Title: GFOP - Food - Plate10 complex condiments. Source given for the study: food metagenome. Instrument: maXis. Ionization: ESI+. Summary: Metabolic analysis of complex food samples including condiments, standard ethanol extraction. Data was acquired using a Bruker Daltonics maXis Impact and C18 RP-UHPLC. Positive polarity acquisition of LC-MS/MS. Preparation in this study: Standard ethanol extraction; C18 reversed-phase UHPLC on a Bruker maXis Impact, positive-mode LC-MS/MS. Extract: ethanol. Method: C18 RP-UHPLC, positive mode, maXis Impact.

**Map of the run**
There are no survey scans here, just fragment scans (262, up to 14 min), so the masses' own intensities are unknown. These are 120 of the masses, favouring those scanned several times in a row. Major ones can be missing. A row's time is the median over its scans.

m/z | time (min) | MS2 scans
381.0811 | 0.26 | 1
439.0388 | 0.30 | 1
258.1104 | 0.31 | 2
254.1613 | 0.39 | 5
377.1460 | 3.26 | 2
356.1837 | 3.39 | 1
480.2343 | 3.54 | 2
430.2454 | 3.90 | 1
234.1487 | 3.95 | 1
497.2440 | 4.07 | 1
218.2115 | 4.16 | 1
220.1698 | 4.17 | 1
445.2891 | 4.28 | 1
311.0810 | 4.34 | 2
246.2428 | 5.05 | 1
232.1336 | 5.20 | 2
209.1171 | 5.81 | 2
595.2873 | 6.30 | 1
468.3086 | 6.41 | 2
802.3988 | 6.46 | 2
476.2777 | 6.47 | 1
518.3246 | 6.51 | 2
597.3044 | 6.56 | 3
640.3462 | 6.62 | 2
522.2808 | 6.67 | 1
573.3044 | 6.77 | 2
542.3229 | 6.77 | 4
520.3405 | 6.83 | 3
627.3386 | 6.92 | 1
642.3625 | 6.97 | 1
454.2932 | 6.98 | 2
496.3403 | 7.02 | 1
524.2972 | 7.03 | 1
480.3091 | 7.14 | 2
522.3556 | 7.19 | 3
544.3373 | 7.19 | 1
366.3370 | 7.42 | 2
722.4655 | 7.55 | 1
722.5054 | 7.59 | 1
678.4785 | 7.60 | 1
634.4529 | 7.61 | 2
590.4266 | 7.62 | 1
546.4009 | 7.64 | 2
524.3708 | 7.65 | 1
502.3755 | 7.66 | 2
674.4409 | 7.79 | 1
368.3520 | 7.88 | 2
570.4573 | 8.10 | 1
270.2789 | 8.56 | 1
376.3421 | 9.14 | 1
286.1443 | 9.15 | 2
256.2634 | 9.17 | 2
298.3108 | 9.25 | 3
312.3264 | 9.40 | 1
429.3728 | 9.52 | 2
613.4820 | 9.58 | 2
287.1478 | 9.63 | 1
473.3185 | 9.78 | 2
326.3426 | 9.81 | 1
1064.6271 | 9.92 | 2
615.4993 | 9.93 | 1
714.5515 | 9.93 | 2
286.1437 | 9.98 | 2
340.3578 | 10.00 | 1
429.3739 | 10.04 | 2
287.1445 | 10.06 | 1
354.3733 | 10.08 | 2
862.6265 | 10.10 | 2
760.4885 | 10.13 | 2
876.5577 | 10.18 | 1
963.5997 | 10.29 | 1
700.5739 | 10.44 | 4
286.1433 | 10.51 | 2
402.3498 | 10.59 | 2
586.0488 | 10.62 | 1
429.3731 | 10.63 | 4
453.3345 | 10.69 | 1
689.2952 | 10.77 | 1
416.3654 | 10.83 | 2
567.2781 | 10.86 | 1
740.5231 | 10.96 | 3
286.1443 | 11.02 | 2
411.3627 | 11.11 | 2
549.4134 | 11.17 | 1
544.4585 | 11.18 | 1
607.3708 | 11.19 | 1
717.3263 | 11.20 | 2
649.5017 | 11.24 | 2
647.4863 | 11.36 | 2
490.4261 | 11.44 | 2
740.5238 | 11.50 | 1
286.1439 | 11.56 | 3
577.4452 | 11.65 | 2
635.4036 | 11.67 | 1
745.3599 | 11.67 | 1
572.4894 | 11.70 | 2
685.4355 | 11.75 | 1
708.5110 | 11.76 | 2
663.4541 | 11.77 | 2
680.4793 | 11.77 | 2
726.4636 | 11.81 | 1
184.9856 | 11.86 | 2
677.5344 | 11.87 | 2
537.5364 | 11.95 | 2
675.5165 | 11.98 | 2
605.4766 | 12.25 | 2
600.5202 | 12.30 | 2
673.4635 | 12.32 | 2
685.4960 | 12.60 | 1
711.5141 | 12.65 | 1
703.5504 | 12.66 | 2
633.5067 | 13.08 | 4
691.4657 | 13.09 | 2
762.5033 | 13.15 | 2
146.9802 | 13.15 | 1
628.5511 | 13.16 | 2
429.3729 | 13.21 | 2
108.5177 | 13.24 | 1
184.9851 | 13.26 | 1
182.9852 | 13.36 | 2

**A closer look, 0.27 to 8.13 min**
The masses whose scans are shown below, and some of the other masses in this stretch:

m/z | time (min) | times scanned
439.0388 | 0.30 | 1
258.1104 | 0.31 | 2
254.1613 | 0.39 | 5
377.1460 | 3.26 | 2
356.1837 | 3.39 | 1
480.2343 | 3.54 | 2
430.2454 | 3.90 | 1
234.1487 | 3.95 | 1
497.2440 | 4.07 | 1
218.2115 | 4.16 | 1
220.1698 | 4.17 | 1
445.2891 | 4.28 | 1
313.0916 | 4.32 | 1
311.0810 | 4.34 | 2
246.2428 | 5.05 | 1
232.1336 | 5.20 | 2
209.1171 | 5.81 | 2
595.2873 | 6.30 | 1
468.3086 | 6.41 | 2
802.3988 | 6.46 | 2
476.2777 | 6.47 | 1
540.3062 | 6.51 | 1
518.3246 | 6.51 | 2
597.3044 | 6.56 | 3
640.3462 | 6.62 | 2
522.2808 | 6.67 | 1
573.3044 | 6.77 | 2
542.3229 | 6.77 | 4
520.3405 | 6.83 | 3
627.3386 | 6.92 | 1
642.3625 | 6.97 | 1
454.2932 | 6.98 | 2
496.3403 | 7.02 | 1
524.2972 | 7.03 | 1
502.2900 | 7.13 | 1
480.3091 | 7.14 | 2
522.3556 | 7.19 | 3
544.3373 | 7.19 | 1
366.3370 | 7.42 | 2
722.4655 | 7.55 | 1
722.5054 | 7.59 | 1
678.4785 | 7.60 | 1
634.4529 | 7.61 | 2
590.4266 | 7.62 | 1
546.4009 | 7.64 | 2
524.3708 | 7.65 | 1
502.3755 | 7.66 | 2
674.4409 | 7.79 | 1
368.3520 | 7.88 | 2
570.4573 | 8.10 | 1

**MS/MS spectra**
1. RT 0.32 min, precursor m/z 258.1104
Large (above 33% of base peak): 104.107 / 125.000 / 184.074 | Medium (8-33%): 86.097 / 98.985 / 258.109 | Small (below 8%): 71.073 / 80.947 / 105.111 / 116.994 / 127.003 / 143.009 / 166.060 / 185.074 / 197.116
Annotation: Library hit: Glycero-3-phosphocholine; C8H20NO6P; [M+H]+; C[N+](C)(C)CCOP(=O)([O-])OCC(O)CO. Compound class: Glycerophospholipids.
Peak assignments: 86.097 C5H12N+ | 98.985 H4O4P+ | 104.107 C5H14NO+ choline | 125.000 C2H6O4P+ | 184.074 C5H15NO4P+ phosphocholine head group | 258.109 C8H21NO6P+ (precursor)

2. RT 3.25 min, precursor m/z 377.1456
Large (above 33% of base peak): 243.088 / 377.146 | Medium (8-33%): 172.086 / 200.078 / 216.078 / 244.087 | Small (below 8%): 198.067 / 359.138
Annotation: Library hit: Riboflavin; C17H20N4O6; [M+H]+; c1c(C)c(C)cc2c1nc1c(=O)[nH]c(=O)nc-1n2CC(O)C(O)C(O)CO. (Pteridines and derivatives).
Peak assignments: 243.088 C12H11N4O2+ | 377.146 C17H21N4O6+ (precursor)

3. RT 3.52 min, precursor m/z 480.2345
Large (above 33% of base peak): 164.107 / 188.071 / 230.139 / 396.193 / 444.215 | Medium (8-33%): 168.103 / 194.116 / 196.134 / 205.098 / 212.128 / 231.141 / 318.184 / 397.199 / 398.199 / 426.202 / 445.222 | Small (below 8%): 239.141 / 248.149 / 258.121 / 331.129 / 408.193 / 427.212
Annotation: Ion C23H34N3O8+, likely [M+H]+ of C23H33N3O8; structure open. Estimated probability 0.93. Class: Carboxylic acids and derivatives.
Structure candidates for C23H33N3O8 [M+H]+, most likely first: CC(C)CC(NCC(=O)C(O)C(O)C(O)CO)C(=O)NC(Cc1c[nH]c2ccccc12)C(=O)O (in silico), p=0.15 | CCC(C)C(NCC(=O)C(O)C(O)C(O)CO)C(=O)NC(Cc1c[nH]c2ccccc12)C(=O)O (in silico), p=0.04 | something else, p=0.81
Peak assignments: 164.107 C10H14NO+ | 168.103 C9H14NO2+ | 188.071 C11H10NO2+ | 205.098 C11H13N2O2+ | 212.128 C11H18NO3+ | 230.139 C11H20NO4+ | 248.149 C11H22NO5+ | 318.184 C22H24NO+ | 331.129 C17H19N2O5+ | 396.193 C22H26N3O4+ | 408.193 C23H26N3O4+ | 426.202 C23H28N3O5+ | 445.222 C23H31N3O6+•

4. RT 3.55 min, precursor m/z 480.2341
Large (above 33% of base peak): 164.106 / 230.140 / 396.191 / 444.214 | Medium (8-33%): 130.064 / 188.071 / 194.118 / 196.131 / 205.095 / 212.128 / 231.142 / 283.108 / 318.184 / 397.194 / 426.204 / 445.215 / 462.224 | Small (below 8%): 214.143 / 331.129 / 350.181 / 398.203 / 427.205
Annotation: Ion C23H34N3O8+, likely [M+H]+ of C23H33N3O8; structure open. Estimated probability 0.93. Class: Carboxylic acids and derivatives.
Structure candidates for C23H33N3O8 [M+H]+, most likely first: CC(C)CC(NCC(=O)C(O)C(O)C(O)CO)C(=O)NC(Cc1c[nH]c2ccccc12)C(=O)O (in silico), p=0.15 | CCC(C)C(NCC(=O)C(O)C(O)C(O)CO)C(=O)NC(Cc1c[nH]c2ccccc12)C(=O)O (in silico), p=0.04 | something else, p=0.81
Peak assignments: 130.064 C9H8N+ | 164.106 C10H14NO+ | 188.071 C11H10NO2+ | 194.118 C11H16NO2+ | 212.128 C11H18NO3+ | 214.143 C11H20NO3+ | 230.140 C11H20NO4+ | 318.184 C22H24NO+ | 331.129 C17H19N2O5+ | 350.181 C15H28NO8+ | 396.191 C22H26N3O4+ | 426.204 C23H28N3O5+ | 444.214 C23H30N3O6+ | 462.224 C23H32N3O7+

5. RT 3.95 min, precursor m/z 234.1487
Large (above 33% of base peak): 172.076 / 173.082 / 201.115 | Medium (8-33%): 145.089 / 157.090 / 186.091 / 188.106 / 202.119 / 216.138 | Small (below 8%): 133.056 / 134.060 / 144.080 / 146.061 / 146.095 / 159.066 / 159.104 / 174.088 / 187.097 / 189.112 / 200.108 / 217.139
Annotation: Composition C14H20NO2+; not identified further. Estimated probability 1.00. Class: Indoles and derivatives.
Peak assignments: 144.080 C10H10N+ | 145.089 C10H11N+• | 172.076 C11H10NO+ | 186.091 C12H12NO+ | 188.106 C12H14NO+ | 201.115 C13H15NO+• | 216.138 C14H18NO+

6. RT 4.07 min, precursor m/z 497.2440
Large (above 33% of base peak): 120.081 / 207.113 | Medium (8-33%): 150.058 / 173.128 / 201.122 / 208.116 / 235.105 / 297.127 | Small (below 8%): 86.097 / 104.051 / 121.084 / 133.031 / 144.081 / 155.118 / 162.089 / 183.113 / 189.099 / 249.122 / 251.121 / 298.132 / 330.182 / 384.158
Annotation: Ion C23H37N4O6S+, likely [M+H]+ of C23H36N4O6S; structure open. Estimated probability 1.00. Class: Polypeptides.
Structure candidates for C23H36N4O6S [M+H]+, most likely first: CSCCC(NC(=O)C(Cc1ccccc1)NC(=O)C(CO)NC(=O)C(N)CC(C)C)C(=O)O (in silico), p=0.17 | CCC(C)C(N)C(=O)NC(CO)C(=O)NC(Cc1ccccc1)C(=O)NC(CCSC)C(=O)O (in silico), p=0.06 | something else, p=0.77
Peak assignments: 86.097 C5H12N+ | 120.081 C8H10N+ | 150.058 C5H12NO2S+ | 173.128 C8H17N2O2+ | 183.113 C9H15N2O2+ | 207.113 C11H15N2O2+ | 297.127 C14H21N2O3S+

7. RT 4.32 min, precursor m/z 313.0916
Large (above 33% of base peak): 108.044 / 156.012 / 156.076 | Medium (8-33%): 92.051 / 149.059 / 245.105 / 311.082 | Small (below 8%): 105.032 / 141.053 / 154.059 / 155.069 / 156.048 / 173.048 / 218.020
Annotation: Low-mass fragments fit 156.076 C6H10N3O2+, 108.044 C6H6NO+.

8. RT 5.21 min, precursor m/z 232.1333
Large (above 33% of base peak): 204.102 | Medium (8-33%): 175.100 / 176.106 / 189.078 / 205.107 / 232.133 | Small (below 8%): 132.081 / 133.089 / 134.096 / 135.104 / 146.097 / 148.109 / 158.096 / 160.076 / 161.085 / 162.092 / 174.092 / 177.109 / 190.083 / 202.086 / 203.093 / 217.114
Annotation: Ion C14H18NO2+, likely [M+H]+ of C14H17NO2; structure open. Estimated probability 0.71.
Structure candidates for C14H17NO2 [M+H]+, most likely first: 6-ethoxy-2,2,4-trimethylquinolin-8-one, CCOC1=CC(=O)C2=NC(C)(C)C=C(C)C2=C1, p=0.17 | something else, p=0.83
Peak assignments: 158.096 C11H12N+ | 162.092 C10H12NO+ | 174.092 C11H12NO+ | 175.100 C11H13NO+• | 189.078 C11H11NO2+• | 204.102 C12H14NO2+ | 232.133 C14H18NO2+ (precursor)

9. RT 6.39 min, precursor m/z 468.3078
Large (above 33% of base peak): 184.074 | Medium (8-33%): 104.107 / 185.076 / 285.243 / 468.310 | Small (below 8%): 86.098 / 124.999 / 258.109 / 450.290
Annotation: [M+H]+ of LPC 14:0, C22H46NO7P (rule-based lipid annotation). Branching and the place of the chain on the backbone are not determined.
Peak assignments: 104.107 C5H14NO+ | 124.999 C2H6O4P+ | 184.074 C5H15NO4P+ | 285.243 C17H33O3+ | 468.310 C22H47NO7P+ (precursor)

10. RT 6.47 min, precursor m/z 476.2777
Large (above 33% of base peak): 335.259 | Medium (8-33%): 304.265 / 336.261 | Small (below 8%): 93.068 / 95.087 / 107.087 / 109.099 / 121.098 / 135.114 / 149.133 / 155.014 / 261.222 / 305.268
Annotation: Lipid: LPE 18:3 (C23H42NO7P, [M+H]+). The chain is known only by its carbons and double bonds.
Peak assignments: 261.222 C18H29O+ | 304.265 C20H34NO+ | 335.259 C21H35O3+

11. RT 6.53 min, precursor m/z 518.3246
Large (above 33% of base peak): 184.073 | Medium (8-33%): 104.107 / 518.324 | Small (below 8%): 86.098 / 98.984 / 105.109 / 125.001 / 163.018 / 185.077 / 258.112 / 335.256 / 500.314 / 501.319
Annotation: Fragments are those of a lysophosphatidylcholine. Mass fits LPC 18:3, C26H48NO7P, as [M+H]+. Double-bond position and branching are not determined.
Peak assignments: 104.107 C5H14NO+ | 184.073 C5H15NO4P+ | 518.324 C26H49NO7P+ (precursor)

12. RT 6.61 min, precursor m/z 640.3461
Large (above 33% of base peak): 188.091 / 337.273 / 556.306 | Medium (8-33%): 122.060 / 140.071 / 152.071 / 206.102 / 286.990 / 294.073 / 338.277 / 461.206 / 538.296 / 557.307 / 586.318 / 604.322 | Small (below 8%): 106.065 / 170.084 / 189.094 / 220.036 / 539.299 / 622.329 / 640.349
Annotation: Ion C29H55NO12P+, likely [M+H]+ of C29H54NO12P; structure open. Estimated probability 0.97. Class: Glycerophospholipids.
Structure candidates for C29H54NO12P [M+H]+, most likely first: CCCCCC=CCC=CCCCCCCCC(=O)OCC(O)COP(=O)(O)OCCNCC1(O)OCC(O)C(O)C1O, p=0.44 | CCCCCC=CCC=CCCCCCCCC(=O)OC(CO)COP(=O)(O)OCCNCC1(O)OCC(O)C(O)C1O, p=0.27 | Hexosyl LPE 18:2, CCCCCC=CCC=CCCCCCCCC(=O)OC(CO)COP(=O)(O)OCCNC1OC(CO)C(O)C(O)C1O, p=0.06 | something else, p=0.23
Peak assignments: 122.060 C7H8NO+ | 140.071 C7H10NO2+ | 152.071 C8H10NO2+ | 188.091 C8H14NO4+ | 206.102 C8H16NO5+ | 220.036 C7H11NO5P+ | 294.073 C10H17NO7P+ | 337.273 C21H37O3+ | 538.296 C21H49NO12P+ | 556.306 C28H47NO8P+ | 604.322 C29H51NO10P+ | 640.349 C29H55NO12P+ (precursor)

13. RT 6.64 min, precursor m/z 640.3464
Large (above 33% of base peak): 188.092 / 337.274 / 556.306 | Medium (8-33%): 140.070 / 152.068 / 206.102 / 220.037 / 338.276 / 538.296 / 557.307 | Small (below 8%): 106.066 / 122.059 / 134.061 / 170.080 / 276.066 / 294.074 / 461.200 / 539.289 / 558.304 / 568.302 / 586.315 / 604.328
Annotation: Ion C29H55NO12P+, likely [M+H]+ of C29H54NO12P; structure open. Estimated probability 0.98. Class: Glycerophospholipids.
Structure candidates for C29H54NO12P [M+H]+, most likely first: CCCCCC=CCC=CCCCCCCCC(=O)OCC(O)COP(=O)(O)OCCNCC1(O)OCC(O)C(O)C1O, p=0.44 | CCCCCC=CCC=CCCCCCCCC(=O)OC(CO)COP(=O)(O)OCCNCC1(O)OCC(O)C(O)C1O, p=0.27 | Hexosyl LPE 18:2, CCCCCC=CCC=CCCCCCCCC(=O)OC(CO)COP(=O)(O)OCCNC1OC(CO)C(O)C(O)C1O, p=0.06 | something else, p=0.23
Peak assignments: 106.066 C7H8N+ | 122.059 C7H8NO+ | 140.070 C7H10NO2+ | 188.092 C8H14NO4+ | 206.102 C8H16NO5+ | 220.037 C7H11NO5P+ | 337.274 C21H37O3+ | 538.296 C21H49NO12P+ | 557.307 C25H50O11P+ | 568.302 C29H47NO8P+

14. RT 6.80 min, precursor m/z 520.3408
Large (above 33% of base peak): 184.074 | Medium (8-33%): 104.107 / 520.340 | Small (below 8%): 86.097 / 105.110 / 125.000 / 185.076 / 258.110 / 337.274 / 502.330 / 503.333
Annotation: Level 3: LPC 18:2 | C26H50NO7P | [M+H]+.
Peak assignments: 104.107 C5H14NO+ | 125.000 C2H6O4P+ | 184.074 C5H15NO4P+ | 502.330 C26H49NO6P+ | 520.340 C26H51NO7P+ (precursor)

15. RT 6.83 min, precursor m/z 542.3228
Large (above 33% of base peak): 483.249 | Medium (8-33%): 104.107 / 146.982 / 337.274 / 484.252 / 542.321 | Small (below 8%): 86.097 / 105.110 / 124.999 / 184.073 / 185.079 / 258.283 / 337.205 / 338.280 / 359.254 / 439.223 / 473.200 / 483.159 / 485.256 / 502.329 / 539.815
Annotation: Elutes with scan 14, and the two masses fit one molecule, C26H50NO7P, as [M+H]+ there and [M+Na]+ here. The ion is then C26H50NNaO7P+.
Peak assignments: 104.107 C5H14NO+ | 146.982 C2H5NaO4P+ | 337.274 C21H37O3+ | 439.223 C21H37NaO6P+ | 483.249 C23H41NaO7P+ | 542.321 C26H50NNaO7P+ (precursor)

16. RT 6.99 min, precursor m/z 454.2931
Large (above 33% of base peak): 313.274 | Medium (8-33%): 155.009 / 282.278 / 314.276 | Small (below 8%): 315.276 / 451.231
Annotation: lysophosphatidylethanolamine; LPE 16:0; C21H44NO7P; [M+H]+.
Peak assignments: 282.278 C18H36NO+ | 313.274 C19H37O3+

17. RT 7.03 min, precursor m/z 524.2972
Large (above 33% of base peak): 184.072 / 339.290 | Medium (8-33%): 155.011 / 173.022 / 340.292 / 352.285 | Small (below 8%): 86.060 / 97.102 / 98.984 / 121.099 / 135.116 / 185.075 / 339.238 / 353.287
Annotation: Tentatively the lipid LPS 18:1 (C24H46NO9P, [M+H]+). Estimated probability 0.64.
Peak assignments: 86.060 C4H8NO+ | 97.102 C7H13+ | 98.984 H4O4P+ | 135.116 C10H15+ | 155.011 C3H8O5P+ | 184.072 C5H15NO4P+ | 339.290 C21H39O3+ | 352.285 C21H38NO3+

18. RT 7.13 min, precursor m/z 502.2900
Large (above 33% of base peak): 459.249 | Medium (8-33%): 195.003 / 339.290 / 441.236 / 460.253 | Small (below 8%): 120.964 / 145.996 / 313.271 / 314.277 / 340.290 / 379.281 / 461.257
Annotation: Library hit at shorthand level: LPE 18:1 | C23H46NO7P | [M+Na]+. (lysophosphatidylethanolamine).
Peak assignments: 195.003 C3H9NaO6P+ | 339.290 C21H39O3+ | 379.281 C21H40NaO4+ | 441.236 C21H39NaO6P+ | 459.249 C21H41NaO7P+

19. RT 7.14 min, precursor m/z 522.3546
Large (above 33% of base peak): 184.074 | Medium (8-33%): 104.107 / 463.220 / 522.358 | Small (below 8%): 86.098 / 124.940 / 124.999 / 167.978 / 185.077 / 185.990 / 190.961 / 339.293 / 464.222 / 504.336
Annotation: [M+H]+ of LPC 18:1, C26H52NO7P (rule-based lipid annotation).
Peak assignments: 104.107 C5H14NO+ | 124.999 C2H6O4P+ | 184.074 C5H15NO4P+ | 522.358 C26H53NO7P+ (precursor)

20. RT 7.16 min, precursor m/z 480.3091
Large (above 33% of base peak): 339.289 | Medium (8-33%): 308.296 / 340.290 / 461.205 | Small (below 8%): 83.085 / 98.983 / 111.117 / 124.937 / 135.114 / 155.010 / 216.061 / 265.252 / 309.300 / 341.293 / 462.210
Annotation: Appears at about the same time as scan 18, and together they fit one molecule, C23H46NO7P, as [M+Na]+ there and [M+H]+ here. Fragments are those of a lysophosphatidylethanolamine. Mass fits LPE 18:1, C23H46NO7P, as [M+H]+.
Peak assignments: 308.296 C20H38NO+ | 339.289 C21H39O3+

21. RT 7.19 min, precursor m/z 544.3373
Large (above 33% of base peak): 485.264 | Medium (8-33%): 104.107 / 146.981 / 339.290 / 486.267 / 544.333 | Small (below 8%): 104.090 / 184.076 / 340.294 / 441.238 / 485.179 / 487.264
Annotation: Elutes with scan 19, and together they fit one molecule, C26H52NO7P, as [M+H]+ there and [M+Na]+ here. So this ion is probably C26H52NNaO7P+.
Peak assignments: 104.107 C5H14NO+ | 146.981 C2H5NaO4P+ | 339.290 C21H39O3+ | 441.238 C21H39NaO6P+ | 485.264 C23H43NaO7P+ | 544.333 C26H52NNaO7P+ (precursor)

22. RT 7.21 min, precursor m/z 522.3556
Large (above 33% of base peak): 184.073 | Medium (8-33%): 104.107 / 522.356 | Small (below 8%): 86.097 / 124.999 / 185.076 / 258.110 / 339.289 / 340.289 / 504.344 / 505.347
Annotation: lysophosphatidylcholine; LPC 18:1; C26H52NO7P; [M+H]+.
Peak assignments: 86.097 C5H12N+ | 104.107 C5H14NO+ | 124.999 C2H6O4P+ | 184.073 C5H15NO4P+ | 339.289 C21H39O3+ | 504.344 C26H51NO6P+ | 522.356 C26H53NO7P+ (precursor)

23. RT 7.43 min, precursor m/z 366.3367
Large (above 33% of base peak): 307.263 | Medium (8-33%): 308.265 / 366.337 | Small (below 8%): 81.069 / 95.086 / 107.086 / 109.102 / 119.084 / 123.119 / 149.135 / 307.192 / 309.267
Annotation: Ion C23H44NO2+, likely [M]+ of C23H44NO2; structure open. Estimated probability 0.91.
Peak assignments: 95.086 C7H11+ | 307.263 C20H35O2+ | 366.337 C23H44NO2+ (precursor)

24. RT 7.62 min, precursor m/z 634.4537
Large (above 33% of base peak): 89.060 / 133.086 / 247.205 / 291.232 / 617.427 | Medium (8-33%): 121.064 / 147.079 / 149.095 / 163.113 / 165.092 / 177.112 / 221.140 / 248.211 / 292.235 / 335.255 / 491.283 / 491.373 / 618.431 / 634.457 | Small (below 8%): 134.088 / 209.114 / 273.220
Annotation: [M+NH4]+ of C33H60O10. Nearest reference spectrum Nonoxynol-9, CCCCCCCCCc1ccc(OCCOCCOCCOCCOCCOCCOCCOCCOCCO)cc1; the fit is partial, so an isomer is as likely. Class: Benzenoids / Phenol ethers.
Peak assignments: 89.060 C4H9O2+ | 121.064 C8H9O+ | 133.086 C6H13O3+ | 149.095 C10H13O+ | 165.092 C10H13O2+ | 177.112 C8H17O4+ | 221.140 C13H19NO2+• | 247.205 C17H27O+ | 273.220 C19H29O+ | 291.232 C19H31O2+ | 491.283 C24H43O10+ | 617.427 C33H61O10+ | 634.457 C33H64NO10+ (precursor)

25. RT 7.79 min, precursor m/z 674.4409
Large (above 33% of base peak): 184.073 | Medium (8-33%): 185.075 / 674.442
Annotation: Best ion formula, uncertain: C35H65NO9P+. Estimated probability 0.90. Class: Glycerophospholipids.
Peak assignments: 184.073 C5H15NO4P+ | 674.442 C35H65NO9P+ (precursor)

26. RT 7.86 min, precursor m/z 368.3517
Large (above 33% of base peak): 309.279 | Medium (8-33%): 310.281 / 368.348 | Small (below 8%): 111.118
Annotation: Composition C23H46NO2+; not identified further. Estimated probability 0.92.
Peak assignments: 309.279 C20H37O2+ | 368.348 C23H46NO2+ (precursor)

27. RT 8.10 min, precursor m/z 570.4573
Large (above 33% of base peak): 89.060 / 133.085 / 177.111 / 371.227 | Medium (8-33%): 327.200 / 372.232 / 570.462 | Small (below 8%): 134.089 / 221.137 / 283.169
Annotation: Ion C29H64NO9+, likely [M+NH4]+ of C29H60O9; structure open. Estimated probability 0.94. Class: Organooxygen compounds.
Structure candidates for C29H60O9 [M+NH4]+, most likely first: CCCCCCCCCCCC(C)OCCOCCOCCOCCOCCOCCOCCOCCO, p=0.26 | CCCCCCCCCCCCCOCCOCCOCCOCCOCCOCCOCCOCCO, p=0.14 | CCCCCCCCCCC(CC)OCCOCCOCCOCCOCCOCCOCCOCCO (in silico), p=0.04 | CCCCCCC(CCCCCC)OCCOCCOCCOCCOCCOCCOCCOCCO (in silico), p=0.03 | something else, p=0.53
Peak assignments: 89.060 C4H9O2+ | 133.085 C6H13O3+ | 177.111 C8H17O4+ | 221.137 C10H21O5+ | 327.200 C14H31O8+ | 371.227 C16H35O9+ | 570.462 C29H64NO9+ (precursor)

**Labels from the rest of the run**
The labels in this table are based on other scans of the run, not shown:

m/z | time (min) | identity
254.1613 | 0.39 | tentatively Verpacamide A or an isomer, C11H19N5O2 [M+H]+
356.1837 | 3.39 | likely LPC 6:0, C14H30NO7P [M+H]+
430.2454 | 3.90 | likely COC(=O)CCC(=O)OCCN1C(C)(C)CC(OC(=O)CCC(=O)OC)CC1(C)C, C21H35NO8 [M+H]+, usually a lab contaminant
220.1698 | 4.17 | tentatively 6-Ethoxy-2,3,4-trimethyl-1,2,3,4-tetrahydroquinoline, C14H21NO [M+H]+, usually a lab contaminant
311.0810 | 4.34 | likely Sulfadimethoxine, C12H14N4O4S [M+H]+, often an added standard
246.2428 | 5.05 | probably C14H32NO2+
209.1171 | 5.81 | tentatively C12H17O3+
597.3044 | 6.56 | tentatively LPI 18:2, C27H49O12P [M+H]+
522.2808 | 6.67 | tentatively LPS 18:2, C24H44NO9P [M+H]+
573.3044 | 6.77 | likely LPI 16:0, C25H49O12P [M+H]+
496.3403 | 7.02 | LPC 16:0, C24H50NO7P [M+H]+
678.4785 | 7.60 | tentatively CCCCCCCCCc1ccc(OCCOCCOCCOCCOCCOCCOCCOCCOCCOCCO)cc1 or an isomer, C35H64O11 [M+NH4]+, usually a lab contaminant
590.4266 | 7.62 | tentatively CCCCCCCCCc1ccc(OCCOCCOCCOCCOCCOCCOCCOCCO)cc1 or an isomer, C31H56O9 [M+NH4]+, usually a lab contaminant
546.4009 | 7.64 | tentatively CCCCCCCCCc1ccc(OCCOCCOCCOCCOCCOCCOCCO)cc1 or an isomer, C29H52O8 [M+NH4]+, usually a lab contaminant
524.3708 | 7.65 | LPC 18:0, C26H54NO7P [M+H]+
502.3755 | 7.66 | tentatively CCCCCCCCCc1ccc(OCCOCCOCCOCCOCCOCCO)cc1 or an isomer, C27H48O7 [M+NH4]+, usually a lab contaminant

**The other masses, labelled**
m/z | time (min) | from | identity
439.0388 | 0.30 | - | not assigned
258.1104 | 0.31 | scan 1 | putatively Glycero-3-phosphocholine, C8H20NO6P [M+H]+
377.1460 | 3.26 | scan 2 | putatively Riboflavin, C17H20N4O6 [M+H]+
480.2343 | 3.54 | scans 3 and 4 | probably C23H33N3O8 [M+H]+
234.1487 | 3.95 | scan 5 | C14H20NO2+
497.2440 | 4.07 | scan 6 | probably C23H36N4O6S [M+H]+
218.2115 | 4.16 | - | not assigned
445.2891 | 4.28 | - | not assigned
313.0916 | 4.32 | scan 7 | not assigned
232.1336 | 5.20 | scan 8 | probably C14H17NO2 [M+H]+
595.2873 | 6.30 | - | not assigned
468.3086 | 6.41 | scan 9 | LPC 14:0, C22H46NO7P [M+H]+
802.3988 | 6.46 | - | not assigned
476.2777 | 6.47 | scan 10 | LPE 18:3, C23H42NO7P [M+H]+
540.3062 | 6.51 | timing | probably [M+Na]+ of the molecule that gives 518.3246 (LPC 18:3)
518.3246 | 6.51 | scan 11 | LPC 18:3, C26H48NO7P [M+H]+
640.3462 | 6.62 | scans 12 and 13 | probably C29H54NO12P [M+H]+
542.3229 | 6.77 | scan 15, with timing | probably [M+Na]+ of the molecule that gives 520.3405 (LPC 18:2)
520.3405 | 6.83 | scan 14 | LPC 18:2, C26H50NO7P [M+H]+
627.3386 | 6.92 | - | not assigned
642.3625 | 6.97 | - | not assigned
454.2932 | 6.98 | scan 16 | LPE 16:0, C21H44NO7P [M+H]+
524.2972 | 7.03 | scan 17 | tentatively LPS 18:1, C24H46NO9P [M+H]+
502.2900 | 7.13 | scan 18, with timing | probably [M+Na]+ of the molecule that gives 480.3091 (LPE 18:1)
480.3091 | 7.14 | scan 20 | LPE 18:1, C23H46NO7P [M+H]+
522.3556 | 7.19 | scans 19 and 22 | LPC 18:1, C26H52NO7P [M+H]+
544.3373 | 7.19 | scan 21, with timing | probably [M+Na]+ of the molecule that gives 522.3556 (LPC 18:1)
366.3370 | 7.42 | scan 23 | probably C23H44NO2 [M]+
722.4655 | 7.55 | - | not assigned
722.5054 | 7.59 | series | likely an ethoxylated polymer, in a series with steps of C2H4O
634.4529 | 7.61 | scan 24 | tentatively Nonoxynol-9 or an isomer, C33H60O10 [M+NH4]+, usually a lab contaminant
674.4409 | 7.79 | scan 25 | tentatively C35H65NO9P+
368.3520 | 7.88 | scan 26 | C23H46NO2+
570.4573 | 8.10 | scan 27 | probably C29H60O9 [M+NH4]+

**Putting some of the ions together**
- At 6.51 min, 2 masses probably come from one molecule, LPC 18:3 (C26H48NO7P): 518.3246 [M+H]+ and 540.3062 [M+Na]+.
- At 6.83 min, 2 masses probably come from one molecule, LPC 18:2 (C26H50NO7P): 520.3405 [M+H]+ and 542.3229 [M+Na]+.
- At 7.14 min, 2 masses probably come from one molecule, LPE 18:1 (C23H46NO7P): 480.3091 [M+H]+ and 502.2900 [M+Na]+.
- At 7.19 min, 2 masses probably come from one molecule, LPC 18:1 (C26H52NO7P): 522.3556 [M+H]+ and 544.3373 [M+Na]+.